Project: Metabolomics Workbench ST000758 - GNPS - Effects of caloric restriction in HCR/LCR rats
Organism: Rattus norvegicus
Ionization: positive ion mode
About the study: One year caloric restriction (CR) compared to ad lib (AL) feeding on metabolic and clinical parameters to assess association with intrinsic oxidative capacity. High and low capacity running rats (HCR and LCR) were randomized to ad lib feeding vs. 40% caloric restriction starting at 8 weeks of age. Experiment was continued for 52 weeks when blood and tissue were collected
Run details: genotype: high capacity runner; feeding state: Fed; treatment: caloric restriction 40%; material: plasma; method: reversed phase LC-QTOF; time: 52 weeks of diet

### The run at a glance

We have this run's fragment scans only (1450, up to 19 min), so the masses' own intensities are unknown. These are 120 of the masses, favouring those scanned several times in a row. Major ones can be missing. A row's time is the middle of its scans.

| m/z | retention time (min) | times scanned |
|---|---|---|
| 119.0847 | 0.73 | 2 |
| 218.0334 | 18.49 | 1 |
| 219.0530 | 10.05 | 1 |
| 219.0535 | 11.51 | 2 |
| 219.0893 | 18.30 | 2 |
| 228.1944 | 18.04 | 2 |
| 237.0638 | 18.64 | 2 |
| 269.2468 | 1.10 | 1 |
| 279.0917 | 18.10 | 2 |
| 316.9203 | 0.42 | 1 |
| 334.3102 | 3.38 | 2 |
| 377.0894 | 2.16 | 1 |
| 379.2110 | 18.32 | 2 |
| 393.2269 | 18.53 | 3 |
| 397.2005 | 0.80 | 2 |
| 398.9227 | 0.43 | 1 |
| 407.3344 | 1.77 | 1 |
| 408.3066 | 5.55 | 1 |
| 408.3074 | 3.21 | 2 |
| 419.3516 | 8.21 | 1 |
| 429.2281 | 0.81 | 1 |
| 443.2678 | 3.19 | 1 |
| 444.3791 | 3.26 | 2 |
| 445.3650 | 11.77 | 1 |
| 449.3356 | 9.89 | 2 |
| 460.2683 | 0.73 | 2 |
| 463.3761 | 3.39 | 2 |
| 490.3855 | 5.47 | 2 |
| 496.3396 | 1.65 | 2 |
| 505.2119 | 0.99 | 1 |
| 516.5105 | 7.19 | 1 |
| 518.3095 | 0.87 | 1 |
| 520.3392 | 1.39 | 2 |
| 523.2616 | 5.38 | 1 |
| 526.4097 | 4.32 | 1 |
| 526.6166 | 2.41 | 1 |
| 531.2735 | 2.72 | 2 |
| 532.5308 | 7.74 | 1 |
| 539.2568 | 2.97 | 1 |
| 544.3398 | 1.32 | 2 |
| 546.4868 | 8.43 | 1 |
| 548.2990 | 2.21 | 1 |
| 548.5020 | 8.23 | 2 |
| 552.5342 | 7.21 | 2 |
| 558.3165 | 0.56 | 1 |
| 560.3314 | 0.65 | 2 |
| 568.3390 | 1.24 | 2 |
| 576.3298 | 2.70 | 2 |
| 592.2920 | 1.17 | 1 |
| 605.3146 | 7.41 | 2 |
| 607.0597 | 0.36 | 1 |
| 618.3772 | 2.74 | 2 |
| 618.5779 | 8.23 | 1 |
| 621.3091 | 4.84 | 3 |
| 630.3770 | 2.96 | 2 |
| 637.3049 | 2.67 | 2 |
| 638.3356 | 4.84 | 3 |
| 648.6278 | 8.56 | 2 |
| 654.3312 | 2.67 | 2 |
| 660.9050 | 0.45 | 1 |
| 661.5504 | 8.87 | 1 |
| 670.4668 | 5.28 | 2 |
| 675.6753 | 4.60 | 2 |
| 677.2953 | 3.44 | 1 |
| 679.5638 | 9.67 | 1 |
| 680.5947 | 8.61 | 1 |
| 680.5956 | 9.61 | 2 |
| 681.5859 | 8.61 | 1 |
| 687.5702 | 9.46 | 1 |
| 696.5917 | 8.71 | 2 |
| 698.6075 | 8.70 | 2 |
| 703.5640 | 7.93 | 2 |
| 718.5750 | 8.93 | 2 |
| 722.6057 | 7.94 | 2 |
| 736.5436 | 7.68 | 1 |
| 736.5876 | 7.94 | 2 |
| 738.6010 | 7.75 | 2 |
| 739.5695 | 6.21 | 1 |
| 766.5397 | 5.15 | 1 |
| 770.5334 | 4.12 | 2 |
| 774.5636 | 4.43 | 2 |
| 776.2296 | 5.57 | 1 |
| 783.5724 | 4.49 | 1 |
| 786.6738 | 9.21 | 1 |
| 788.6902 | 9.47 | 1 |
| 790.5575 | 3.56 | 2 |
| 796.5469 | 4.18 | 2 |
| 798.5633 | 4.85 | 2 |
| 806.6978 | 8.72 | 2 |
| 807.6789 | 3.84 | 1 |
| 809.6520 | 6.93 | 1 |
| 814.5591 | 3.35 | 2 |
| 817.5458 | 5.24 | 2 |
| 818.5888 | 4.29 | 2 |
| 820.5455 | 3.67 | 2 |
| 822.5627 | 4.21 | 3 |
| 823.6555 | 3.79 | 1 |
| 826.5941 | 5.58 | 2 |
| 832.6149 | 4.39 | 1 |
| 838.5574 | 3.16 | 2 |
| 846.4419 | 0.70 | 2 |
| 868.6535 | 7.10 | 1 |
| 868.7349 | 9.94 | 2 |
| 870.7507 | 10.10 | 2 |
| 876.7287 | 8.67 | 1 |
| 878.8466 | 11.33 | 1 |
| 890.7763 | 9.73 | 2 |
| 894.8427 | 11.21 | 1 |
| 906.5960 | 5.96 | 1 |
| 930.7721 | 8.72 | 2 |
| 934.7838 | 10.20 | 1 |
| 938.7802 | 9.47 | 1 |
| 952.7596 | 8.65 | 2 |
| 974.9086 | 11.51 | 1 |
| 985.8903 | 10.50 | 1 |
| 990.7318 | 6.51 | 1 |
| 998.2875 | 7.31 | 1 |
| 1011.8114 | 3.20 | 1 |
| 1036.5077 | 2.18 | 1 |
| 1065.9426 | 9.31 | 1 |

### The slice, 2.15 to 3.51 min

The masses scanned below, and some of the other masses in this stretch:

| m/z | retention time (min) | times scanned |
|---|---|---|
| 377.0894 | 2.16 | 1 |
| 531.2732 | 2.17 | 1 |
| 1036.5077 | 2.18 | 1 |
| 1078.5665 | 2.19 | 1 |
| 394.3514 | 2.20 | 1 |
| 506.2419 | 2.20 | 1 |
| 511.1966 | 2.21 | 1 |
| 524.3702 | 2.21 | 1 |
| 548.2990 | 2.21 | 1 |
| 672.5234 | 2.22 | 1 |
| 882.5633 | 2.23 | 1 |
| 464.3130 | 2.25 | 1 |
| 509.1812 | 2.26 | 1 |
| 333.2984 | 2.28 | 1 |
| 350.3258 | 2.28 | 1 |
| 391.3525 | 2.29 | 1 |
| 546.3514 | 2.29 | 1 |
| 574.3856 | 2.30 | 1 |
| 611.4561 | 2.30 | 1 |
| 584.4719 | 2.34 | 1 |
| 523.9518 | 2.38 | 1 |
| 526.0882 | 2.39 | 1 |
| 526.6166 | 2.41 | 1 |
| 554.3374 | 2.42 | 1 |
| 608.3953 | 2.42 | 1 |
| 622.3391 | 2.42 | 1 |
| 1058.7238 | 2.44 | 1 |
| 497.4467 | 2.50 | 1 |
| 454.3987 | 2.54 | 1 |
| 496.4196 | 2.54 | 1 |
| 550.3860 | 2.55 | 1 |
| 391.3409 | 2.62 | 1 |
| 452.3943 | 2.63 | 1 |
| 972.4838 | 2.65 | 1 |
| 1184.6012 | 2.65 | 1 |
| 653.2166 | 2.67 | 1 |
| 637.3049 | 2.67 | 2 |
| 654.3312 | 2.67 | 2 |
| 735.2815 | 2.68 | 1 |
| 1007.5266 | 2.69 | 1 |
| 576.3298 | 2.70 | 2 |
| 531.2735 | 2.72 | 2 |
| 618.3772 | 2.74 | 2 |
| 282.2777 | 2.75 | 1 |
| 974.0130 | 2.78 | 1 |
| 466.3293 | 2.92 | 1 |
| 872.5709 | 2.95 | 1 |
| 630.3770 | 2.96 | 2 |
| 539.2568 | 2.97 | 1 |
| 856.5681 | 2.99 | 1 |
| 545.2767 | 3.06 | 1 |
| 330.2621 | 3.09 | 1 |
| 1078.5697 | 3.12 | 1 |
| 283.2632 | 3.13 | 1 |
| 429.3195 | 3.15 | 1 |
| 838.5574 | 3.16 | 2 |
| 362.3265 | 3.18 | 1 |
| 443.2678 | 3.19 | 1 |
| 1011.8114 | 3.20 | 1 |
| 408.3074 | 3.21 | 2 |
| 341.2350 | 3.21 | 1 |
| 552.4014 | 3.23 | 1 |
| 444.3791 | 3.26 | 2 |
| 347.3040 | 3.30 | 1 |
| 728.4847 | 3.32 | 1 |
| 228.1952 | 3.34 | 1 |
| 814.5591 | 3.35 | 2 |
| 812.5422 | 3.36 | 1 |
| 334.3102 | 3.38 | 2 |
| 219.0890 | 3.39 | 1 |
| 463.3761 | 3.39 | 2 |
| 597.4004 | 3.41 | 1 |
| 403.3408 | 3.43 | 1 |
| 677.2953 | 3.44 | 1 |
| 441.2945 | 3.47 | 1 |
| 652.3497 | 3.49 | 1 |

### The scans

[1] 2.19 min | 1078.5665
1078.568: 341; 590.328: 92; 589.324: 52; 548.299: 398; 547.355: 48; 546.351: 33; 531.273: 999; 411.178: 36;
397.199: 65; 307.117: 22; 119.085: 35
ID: Best ion formula, uncertain: C66H80NO12+. This ion alone may not settle the call. Much of the strong signal is not assigned to this ion.

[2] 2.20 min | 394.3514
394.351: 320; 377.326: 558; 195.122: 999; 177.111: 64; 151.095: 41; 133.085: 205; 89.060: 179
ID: Ion C21H48NO5+, likely [M+NH4]+ of C21H44O5; structure open. Class: Organooxygen compounds.
Peak assignments: 195.122 C8H19O5+ | 377.326 C21H45O5+ loss of NH3 | 394.351 C21H48NO5+ precursor
Chance of each structure for C21H44O5 [M+NH4]+: 26% 2-[2-[2-(2-tridecoxyethoxy)ethoxy]ethoxy]ethanol, CCCCCCCCCCCCCOCCOCCOCCOCCO | 3% 2-[2-[2-[2-(11-methyldodecoxy)ethoxy]ethoxy]ethoxy]ethanol, CC(C)CCCCCCCCCCOCCOCCOCCOCCO | 71% other

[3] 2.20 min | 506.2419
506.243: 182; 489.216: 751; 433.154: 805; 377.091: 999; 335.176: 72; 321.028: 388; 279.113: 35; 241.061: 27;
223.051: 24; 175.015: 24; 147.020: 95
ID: Ion C23H42NO7P2+, likely [M+NH4]+ of C23H38O7P2; structure open.
Peak assignments: 147.020 C5H8O3P+ | 321.028 C11H15O7P2+ | 377.091 C15H23O7P2+ | 433.154 C19H31O7P2+ loss of C4H11N | 489.216 C23H39O7P2+ loss of NH3 | 506.243 C23H42NO7P2+ precursor
Chance of each structure for C23H38O7P2 [M+NH4]+: 18% CC(C)(C)c1cc(C(C)(C)C)c(OP2OCC3(CO2)COP(=O)(O)OC3)c(C(C)(C)C)c1 (in silico) | 82% other

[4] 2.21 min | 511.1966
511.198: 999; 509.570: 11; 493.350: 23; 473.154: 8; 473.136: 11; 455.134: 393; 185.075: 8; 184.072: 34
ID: Elutes with scan 3, and the two masses fit one molecule, C23H38O7P2, as [M+NH4]+ there and [M+Na]+ here. So this ion is probably C23H38NaO7P2+.
Peak assignments: 455.134 C19H30NaO7P2+ loss of C4H8 | 511.198 C23H38NaO7P2+ precursor

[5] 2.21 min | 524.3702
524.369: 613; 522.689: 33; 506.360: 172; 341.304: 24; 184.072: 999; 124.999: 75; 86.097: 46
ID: [M+H]+ of LPC 18:0, C26H54NO7P; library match, given at the level the spectrum supports.
Peak assignments: 86.097 C5H12N+ | 124.999 C2H6O4P+ | 184.072 C5H15NO4P+ | 341.304 C21H41O3+ | 506.360 C26H53NO6P+ loss of H2O | 524.369 C26H55NO7P+ precursor

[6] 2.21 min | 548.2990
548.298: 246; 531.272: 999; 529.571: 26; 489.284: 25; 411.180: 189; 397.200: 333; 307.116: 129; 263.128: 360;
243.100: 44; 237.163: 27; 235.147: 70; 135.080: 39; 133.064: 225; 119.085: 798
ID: Ion C33H42NO6+, likely [M+NH4]+ of C33H38O6; structure open.
Peak assignments: 119.085 C9H11+ | 133.064 C9H9O+ | 235.147 C18H19+ | 243.100 C15H15O3+ | 263.128 C15H19O4+ | 307.116 C16H19O6+ | 397.200 C24H29O5+ | 411.180 C24H27O6+ | 531.272 C33H39O6+ loss of NH3 | 548.298 C33H42NO6+ precursor

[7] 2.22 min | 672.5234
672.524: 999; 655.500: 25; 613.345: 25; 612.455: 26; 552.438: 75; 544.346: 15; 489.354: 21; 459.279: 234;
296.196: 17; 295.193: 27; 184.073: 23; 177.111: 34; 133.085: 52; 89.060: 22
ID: Ion C34H74NO11+, likely [M+NH4]+ of C34H70O11; structure open. Class: Organooxygen compounds.
Peak assignments: 89.060 C4H9O2+ | 133.085 C6H13O3+ | 295.193 C20H25NO+• | 459.279 C20H43O11+ | 552.438 C33H60O6+• | 655.500 C34H71O11+ loss of NH3 | 672.524 C34H74NO11+ precursor
Chance of each structure for C34H70O11 [M+NH4]+: 35% CCCCCCCCCCCCCCOCCOCCOCCOCCOCCOCCOCCOCCOCCOCCO | 5% CCCCCCCCCCCCC(C)OCCOCCOCCOCCOCCOCCOCCOCCOCCOCCO (in silico) | 60% other

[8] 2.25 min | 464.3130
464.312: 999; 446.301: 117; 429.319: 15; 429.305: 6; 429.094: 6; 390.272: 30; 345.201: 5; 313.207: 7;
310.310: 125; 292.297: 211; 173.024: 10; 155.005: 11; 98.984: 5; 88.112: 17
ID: The ion is C23H47NO6P+. Class: Glycerophospholipids. A better scan would help confirm this.
Peak assignments: 88.112 C5H14N+ | 310.310 C20H40NO+ | 446.301 C23H45NO5P+ loss of H2O | 464.312 C23H47NO6P+ precursor

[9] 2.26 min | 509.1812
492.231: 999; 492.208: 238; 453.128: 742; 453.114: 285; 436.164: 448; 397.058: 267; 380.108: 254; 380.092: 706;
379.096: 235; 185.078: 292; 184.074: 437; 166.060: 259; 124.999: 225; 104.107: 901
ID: Losses from the precursor: C12H20O10 to 185.078. Small ions: 104.107 C5H14NO+.

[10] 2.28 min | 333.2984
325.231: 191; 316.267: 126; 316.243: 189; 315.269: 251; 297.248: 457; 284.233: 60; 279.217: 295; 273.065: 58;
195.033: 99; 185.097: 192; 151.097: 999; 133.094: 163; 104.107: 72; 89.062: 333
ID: The ion is C19H41O4+. A better scan would help confirm this.

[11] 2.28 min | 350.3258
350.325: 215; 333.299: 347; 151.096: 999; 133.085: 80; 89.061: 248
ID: [M+NH4]+ of C19H40O4; a weak lead is 2-[2-(2-tridecoxyethoxy)ethoxy]ethanol, CCCCCCCCCCCCCOCCOCCOCCO or something close to it. Class: Organooxygen compounds.
Peak assignments: 151.096 C6H15O4+ | 333.299 C19H41O4+ loss of NH3 | 350.325 C19H44NO4+ precursor

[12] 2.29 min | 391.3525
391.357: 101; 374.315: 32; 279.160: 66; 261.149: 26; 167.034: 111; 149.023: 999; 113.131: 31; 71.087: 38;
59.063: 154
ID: The ion is C21H47N2O4+. This ion alone may not settle the call.

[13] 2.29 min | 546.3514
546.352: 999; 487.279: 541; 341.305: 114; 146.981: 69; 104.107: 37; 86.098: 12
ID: Elutes with scan 5, and the two masses fit one molecule, C26H54NO7P, as [M+H]+ there and [M+Na]+ here. Probably LPC 18:0, C26H54NO7P, as [M+Na]+.
Peak assignments: 104.107 C5H14NO+ | 146.981 C2H5NaO4P+ | 341.305 C21H41O3+ | 487.279 C23H45NaO7P+ loss of C3H9N | 546.352 C26H54NNaO7P+ precursor

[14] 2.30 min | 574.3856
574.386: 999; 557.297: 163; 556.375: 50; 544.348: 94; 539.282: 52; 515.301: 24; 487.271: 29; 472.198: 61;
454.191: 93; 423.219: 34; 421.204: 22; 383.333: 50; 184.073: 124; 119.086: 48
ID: Best ion formula, uncertain: C30H57NO7P+.

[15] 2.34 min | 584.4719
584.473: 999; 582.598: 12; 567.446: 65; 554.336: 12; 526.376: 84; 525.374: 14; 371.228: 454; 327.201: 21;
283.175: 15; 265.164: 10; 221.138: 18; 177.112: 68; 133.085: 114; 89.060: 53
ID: [M+NH4]+ of C30H62O9; a weak lead is CCCCCCCCCCCCCCOCCOCCOCCOCCOCCOCCOCCOCCO or something close to it. Class: Organooxygen compounds.
Peak assignments: 89.060 C4H9O2+ | 133.085 C6H13O3+ | 177.112 C8H17O4+ | 221.138 C10H21O5+ | 327.201 C14H31O8+ | 371.228 C16H35O9+ | 567.446 C30H63O9+ loss of NH3 | 584.473 C30H66NO9+ precursor
Chance of each structure for C30H62O9 [M+NH4]+: 39% CCCCCCCCCCCCCCOCCOCCOCCOCCOCCOCCOCCOCCO | 5% CCCCCCCCCCCCC(C)OCCOCCOCCOCCOCCOCCOCCOCCO (in silico) | 56% other

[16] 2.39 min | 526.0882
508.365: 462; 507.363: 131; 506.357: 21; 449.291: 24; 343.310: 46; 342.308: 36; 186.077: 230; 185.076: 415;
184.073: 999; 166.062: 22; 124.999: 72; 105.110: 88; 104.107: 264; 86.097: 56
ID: Small ions: 104.107 C5H14NO+, 86.097 C5H12N+.

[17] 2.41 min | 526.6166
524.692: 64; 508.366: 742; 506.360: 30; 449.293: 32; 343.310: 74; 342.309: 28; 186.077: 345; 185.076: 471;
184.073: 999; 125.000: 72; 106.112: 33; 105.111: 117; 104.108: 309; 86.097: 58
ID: Small ions: 104.108 C5H14NO+, 86.097 C5H12N+.

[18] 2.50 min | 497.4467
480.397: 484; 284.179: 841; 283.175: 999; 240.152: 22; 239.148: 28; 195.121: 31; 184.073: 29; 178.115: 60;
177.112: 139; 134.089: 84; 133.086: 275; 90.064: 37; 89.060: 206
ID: Small ions: 133.086 C6H13O3+, 89.060 C4H9O2+.

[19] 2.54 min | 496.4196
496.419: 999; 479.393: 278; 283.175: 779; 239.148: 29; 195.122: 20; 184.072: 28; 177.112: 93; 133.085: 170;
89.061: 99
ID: Ion C26H58NO7+, likely [M+NH4]+ of C26H54O7; structure open. Class: Organooxygen compounds.
Peak assignments: 283.175 C12H27O7+ | 479.393 C26H55O7+ loss of NH3 | 496.419 C26H58NO7+ precursor

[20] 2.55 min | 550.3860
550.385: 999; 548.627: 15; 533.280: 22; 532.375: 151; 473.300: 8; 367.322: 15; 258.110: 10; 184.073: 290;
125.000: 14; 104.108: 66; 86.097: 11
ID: Fragments are those of a lysophosphatidylcholine. Mass fits LPC 20:1, C28H56NO7P, as [M+H]+.
Peak assignments: 104.108 C5H14NO+ | 125.000 C2H6O4P+ | 184.073 C5H15NO4P+ | 367.322 C23H43O3+ | 532.375 C28H55NO6P+ loss of H2O | 550.385 C28H57NO7P+ precursor

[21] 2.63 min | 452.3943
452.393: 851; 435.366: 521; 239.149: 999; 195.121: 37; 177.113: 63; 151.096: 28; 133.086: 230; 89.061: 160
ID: Ion C24H54NO6+, likely [M+NH4]+ of C24H50O6; structure open. Class: Organooxygen compounds.
Peak assignments: 239.149 C10H23O6+ | 435.366 C24H51O6+ loss of NH3 | 452.393 C24H54NO6+ precursor
Chance of each structure for C24H50O6 [M+NH4]+: 43% CCCCCCCCCCCCCCOCCOCCOCCOCCOCCO | 5% CCCCCCCCCCCCC(C)OCCOCCOCCOCCOCCO (in silico) | 52% other

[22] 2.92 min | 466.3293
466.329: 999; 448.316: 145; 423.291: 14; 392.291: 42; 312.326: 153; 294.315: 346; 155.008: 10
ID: Ion C23H49NO6P+, likely [M+H]+ of C23H48NO6P; structure open. Class: Glycerophospholipids.
Peak assignments: 294.315 C20H40N+ | 312.326 C20H42NO+ | 392.291 C20H43NO4P+ loss of C3H6O2 | 448.316 C23H47NO5P+ loss of H2O | 466.329 C23H49NO6P+ precursor

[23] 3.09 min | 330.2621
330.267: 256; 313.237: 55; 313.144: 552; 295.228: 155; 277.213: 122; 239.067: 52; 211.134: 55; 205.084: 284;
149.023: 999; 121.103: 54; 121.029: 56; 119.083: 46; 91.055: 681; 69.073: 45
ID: The ion is C18H36NO4+.

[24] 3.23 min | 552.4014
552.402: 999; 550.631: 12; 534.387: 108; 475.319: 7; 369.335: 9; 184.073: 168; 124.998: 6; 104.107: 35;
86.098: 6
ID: Lipid: LPC 20:0 (C28H58NO7P, [M+H]+). Branching and the place of the chain on the backbone are not determined.
Peak assignments: 104.107 C5H14NO+ | 184.073 C5H15NO4P+ | 369.335 C23H45O3+ | 475.319 C25H48O6P+ | 552.402 C28H59NO7P+ precursor

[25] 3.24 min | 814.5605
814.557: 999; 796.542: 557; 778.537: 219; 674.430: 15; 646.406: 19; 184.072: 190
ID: Best ion formula, uncertain: C44H81NO10P+.

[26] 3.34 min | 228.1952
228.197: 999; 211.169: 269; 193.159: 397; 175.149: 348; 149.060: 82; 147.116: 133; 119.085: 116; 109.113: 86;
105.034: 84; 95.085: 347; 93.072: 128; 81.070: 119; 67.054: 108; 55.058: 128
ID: The ion is C13H26NO2+. Class: Fatty Acyls.
Peak assignments: 67.054 C5H7+ | 81.070 C6H9+ | 95.085 C7H11+ | 119.085 C9H11+ | 147.116 C11H15+ | 193.159 C13H21O+ loss of H2O + NH3 | 211.169 C13H23O2+ loss of NH3 | 228.197 C13H26NO2+ precursor

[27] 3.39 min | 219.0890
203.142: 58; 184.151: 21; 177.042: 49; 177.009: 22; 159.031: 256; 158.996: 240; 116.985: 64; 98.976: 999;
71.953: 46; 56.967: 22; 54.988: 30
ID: Likely metal adduct ion.

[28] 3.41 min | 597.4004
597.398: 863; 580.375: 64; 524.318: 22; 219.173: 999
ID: Ranked ion formulas (unconfirmed): C34H53N4O5+, score 0.57. Under C34H53N4O5+: peaks explained: 580.375 C34H50N3O5+, 219.173 C15H23O+.

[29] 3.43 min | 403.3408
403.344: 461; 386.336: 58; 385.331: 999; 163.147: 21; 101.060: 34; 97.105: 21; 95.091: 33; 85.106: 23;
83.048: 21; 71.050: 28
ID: [M+H]+ of C23H46O5; a weak lead is [3-hydroxy-2,2-bis(hydroxymethyl)propyl] octadecanoate, CCCCCCCCCCCCCCCCCC(=O)OCC(CO)(CO)CO or something close to it. Class: Fatty Acyls.
Peak assignments: 385.331 C23H45O4+ loss of H2O | 403.344 C23H47O5+ precursor
Chance of each structure for C23H46O5 [M+H]+: 22% [3-hydroxy-2,2-bis(hydroxymethyl)propyl] octadecanoate, CCCCCCCCCCCCCCCCCC(=O)OCC(CO)(CO)CO | 6% CC(CCC(C(=O)OCC(CO)(CO)CO)C(C)CC(C)(C)C)CC(C)(C)C | 72% other

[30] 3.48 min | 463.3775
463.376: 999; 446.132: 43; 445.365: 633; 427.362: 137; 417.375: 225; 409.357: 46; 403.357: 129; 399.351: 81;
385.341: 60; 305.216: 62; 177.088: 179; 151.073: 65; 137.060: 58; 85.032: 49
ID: Best ion formula, uncertain: C29H51O4+. A better scan would help confirm this.
Peak assignments: 137.060 C8H9O2+ | 403.357 C27H47O2+ loss of C2H4O2 | 417.375 C28H49O2+ loss of CH2O2 | 445.365 C29H49O3+ loss of H2O | 463.376 C29H51O4+ precursor

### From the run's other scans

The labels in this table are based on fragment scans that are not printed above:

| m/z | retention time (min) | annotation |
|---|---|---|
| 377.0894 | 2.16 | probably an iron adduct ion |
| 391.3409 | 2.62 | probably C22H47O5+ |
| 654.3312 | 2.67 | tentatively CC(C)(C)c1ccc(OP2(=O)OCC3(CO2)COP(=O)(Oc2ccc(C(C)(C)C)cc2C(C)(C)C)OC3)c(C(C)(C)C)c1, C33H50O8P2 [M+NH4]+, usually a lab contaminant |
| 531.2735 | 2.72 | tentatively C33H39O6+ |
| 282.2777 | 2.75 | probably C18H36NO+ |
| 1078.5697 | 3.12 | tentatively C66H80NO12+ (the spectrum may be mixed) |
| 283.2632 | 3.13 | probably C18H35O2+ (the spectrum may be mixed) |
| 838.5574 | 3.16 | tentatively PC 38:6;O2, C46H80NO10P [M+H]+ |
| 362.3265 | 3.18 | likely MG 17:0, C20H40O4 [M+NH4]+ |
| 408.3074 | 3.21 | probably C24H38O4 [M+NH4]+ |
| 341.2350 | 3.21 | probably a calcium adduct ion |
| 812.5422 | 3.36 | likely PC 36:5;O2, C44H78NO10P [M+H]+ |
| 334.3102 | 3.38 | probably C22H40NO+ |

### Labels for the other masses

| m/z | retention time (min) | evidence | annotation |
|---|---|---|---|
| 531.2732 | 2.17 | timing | probably [M+H]+ of the molecule that gives 548.2990 (C33H38O6) |
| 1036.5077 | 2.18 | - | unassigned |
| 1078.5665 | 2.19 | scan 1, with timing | probably [2M+NH4]+ of the molecule that gives 548.2990 (C33H38O6) |
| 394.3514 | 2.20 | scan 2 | probably C21H44O5 [M+NH4]+ |
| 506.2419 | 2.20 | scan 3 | probably C23H38O7P2 [M+NH4]+ |
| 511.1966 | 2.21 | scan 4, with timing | probably [M+Na]+ of the molecule that gives 506.2419 (C23H38O7P2) |
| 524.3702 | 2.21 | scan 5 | putatively LPC 18:0, C26H54NO7P [M+H]+ |
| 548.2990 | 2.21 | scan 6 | probably C33H38O6 [M+NH4]+ |
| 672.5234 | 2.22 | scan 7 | probably C34H70O11 [M+NH4]+ |
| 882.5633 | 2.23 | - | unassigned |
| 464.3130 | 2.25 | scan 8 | probably C23H47NO6P+ |
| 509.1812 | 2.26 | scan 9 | unassigned |
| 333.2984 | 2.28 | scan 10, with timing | probably [M+H]+ of the molecule that gives 350.3258 (tentatively 2-[2-(2-tridecoxyethoxy)ethoxy]ethanol or an isomer), usually a lab contaminant |
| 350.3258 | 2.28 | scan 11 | tentatively 2-[2-(2-tridecoxyethoxy)ethoxy]ethanol or an isomer, C19H40O4 [M+NH4]+, usually a lab contaminant |
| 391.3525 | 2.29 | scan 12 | probably C21H47N2O4+ |
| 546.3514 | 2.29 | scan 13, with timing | probably [M+Na]+ of the molecule that gives 524.3702 (putatively LPC 18:0) |
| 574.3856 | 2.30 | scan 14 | tentatively C30H57NO7P+ |
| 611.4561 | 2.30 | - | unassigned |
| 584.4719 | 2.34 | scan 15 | tentatively CCCCCCCCCCCCCCOCCOCCOCCOCCOCCOCCOCCOCCO or an isomer, C30H62O9 [M+NH4]+, usually a lab contaminant |
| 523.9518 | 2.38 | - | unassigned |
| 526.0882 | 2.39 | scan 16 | unassigned |
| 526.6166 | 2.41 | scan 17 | unassigned |
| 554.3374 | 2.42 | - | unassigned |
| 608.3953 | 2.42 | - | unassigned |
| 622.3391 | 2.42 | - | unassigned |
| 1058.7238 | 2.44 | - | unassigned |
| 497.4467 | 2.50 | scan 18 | unassigned |
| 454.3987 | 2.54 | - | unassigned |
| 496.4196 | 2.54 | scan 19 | probably C26H54O7 [M+NH4]+, in a PEG-type series, so probably a contaminant |
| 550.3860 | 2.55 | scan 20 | LPC 20:1, C28H56NO7P [M+H]+ |
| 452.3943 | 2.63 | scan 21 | probably C24H50O6 [M+NH4]+, in a PEG-type series, so probably a contaminant |
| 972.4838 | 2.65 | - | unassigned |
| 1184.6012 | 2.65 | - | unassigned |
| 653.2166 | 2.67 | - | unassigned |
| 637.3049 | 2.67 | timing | probably [M+H]+ of the molecule that gives 654.3312 (C33H50O8P2), usually a lab contaminant |
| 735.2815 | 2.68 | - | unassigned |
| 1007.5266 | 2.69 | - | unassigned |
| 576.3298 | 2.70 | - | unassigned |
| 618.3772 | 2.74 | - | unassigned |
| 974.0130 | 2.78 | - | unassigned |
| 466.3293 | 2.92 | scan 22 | probably C23H48NO6P [M+H]+ |
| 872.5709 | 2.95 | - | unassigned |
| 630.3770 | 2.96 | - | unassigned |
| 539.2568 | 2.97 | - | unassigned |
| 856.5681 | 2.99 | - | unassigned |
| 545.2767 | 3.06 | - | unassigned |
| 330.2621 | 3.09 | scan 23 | probably C18H36NO4+ |
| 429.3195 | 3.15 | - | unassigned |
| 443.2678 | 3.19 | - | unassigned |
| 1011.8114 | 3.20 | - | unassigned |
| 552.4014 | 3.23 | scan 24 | LPC 20:0, C28H58NO7P [M+H]+ |
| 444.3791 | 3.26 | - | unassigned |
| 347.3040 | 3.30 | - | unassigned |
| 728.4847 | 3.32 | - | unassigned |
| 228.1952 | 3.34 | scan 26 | C13H26NO2+ |
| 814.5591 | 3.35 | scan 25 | tentatively C44H81NO10P+ |
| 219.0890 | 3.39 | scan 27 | probably a metal adduct ion |
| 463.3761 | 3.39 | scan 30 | tentatively C29H51O4+ |
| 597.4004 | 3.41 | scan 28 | unassigned |
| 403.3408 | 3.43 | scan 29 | tentatively [3-hydroxy-2,2-bis(hydroxymethyl)propyl] octadecanoate or an isomer, C23H46O5 [M+H]+, usually a lab contaminant |
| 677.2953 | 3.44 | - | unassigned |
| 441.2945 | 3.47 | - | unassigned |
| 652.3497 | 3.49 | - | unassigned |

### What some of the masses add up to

- At 2.20 min, 2 masses probably come from one molecule, C23H38O7P2: 506.2419 [M+NH4]+ and 511.1966 [M+Na]+.
- At 2.21 min, 2 masses probably come from one molecule, putatively LPC 18:0 (C26H54NO7P): 524.3702 [M+H]+ and 546.3514 [M+Na]+.
- At 2.21 min, 3 masses probably come from one molecule, C33H38O6: 548.2990 [M+NH4]+, 531.2732 [M+H]+ and 1078.5665 [2M+NH4]+.
- At 2.28 min, 2 masses probably come from one molecule, tentatively 2-[2-(2-tridecoxyethoxy)ethoxy]ethanol or an isomer (C19H40O4), usually a lab contaminant: 350.3258 [M+NH4]+ and 333.2984 [M+H]+.
- At 2.67 min, 2 masses probably come from one molecule, tentatively CC(C)(C)c1ccc(OP2(=O)OCC3(CO2)COP(=O)(Oc2ccc(C(C)(C)C)cc2C(C)(C)C)OC3)c(C(C)(C)C)c1 (C33H50O8P2), usually a lab contaminant: 654.3312 [M+NH4]+ and 637.3049 [M+H]+.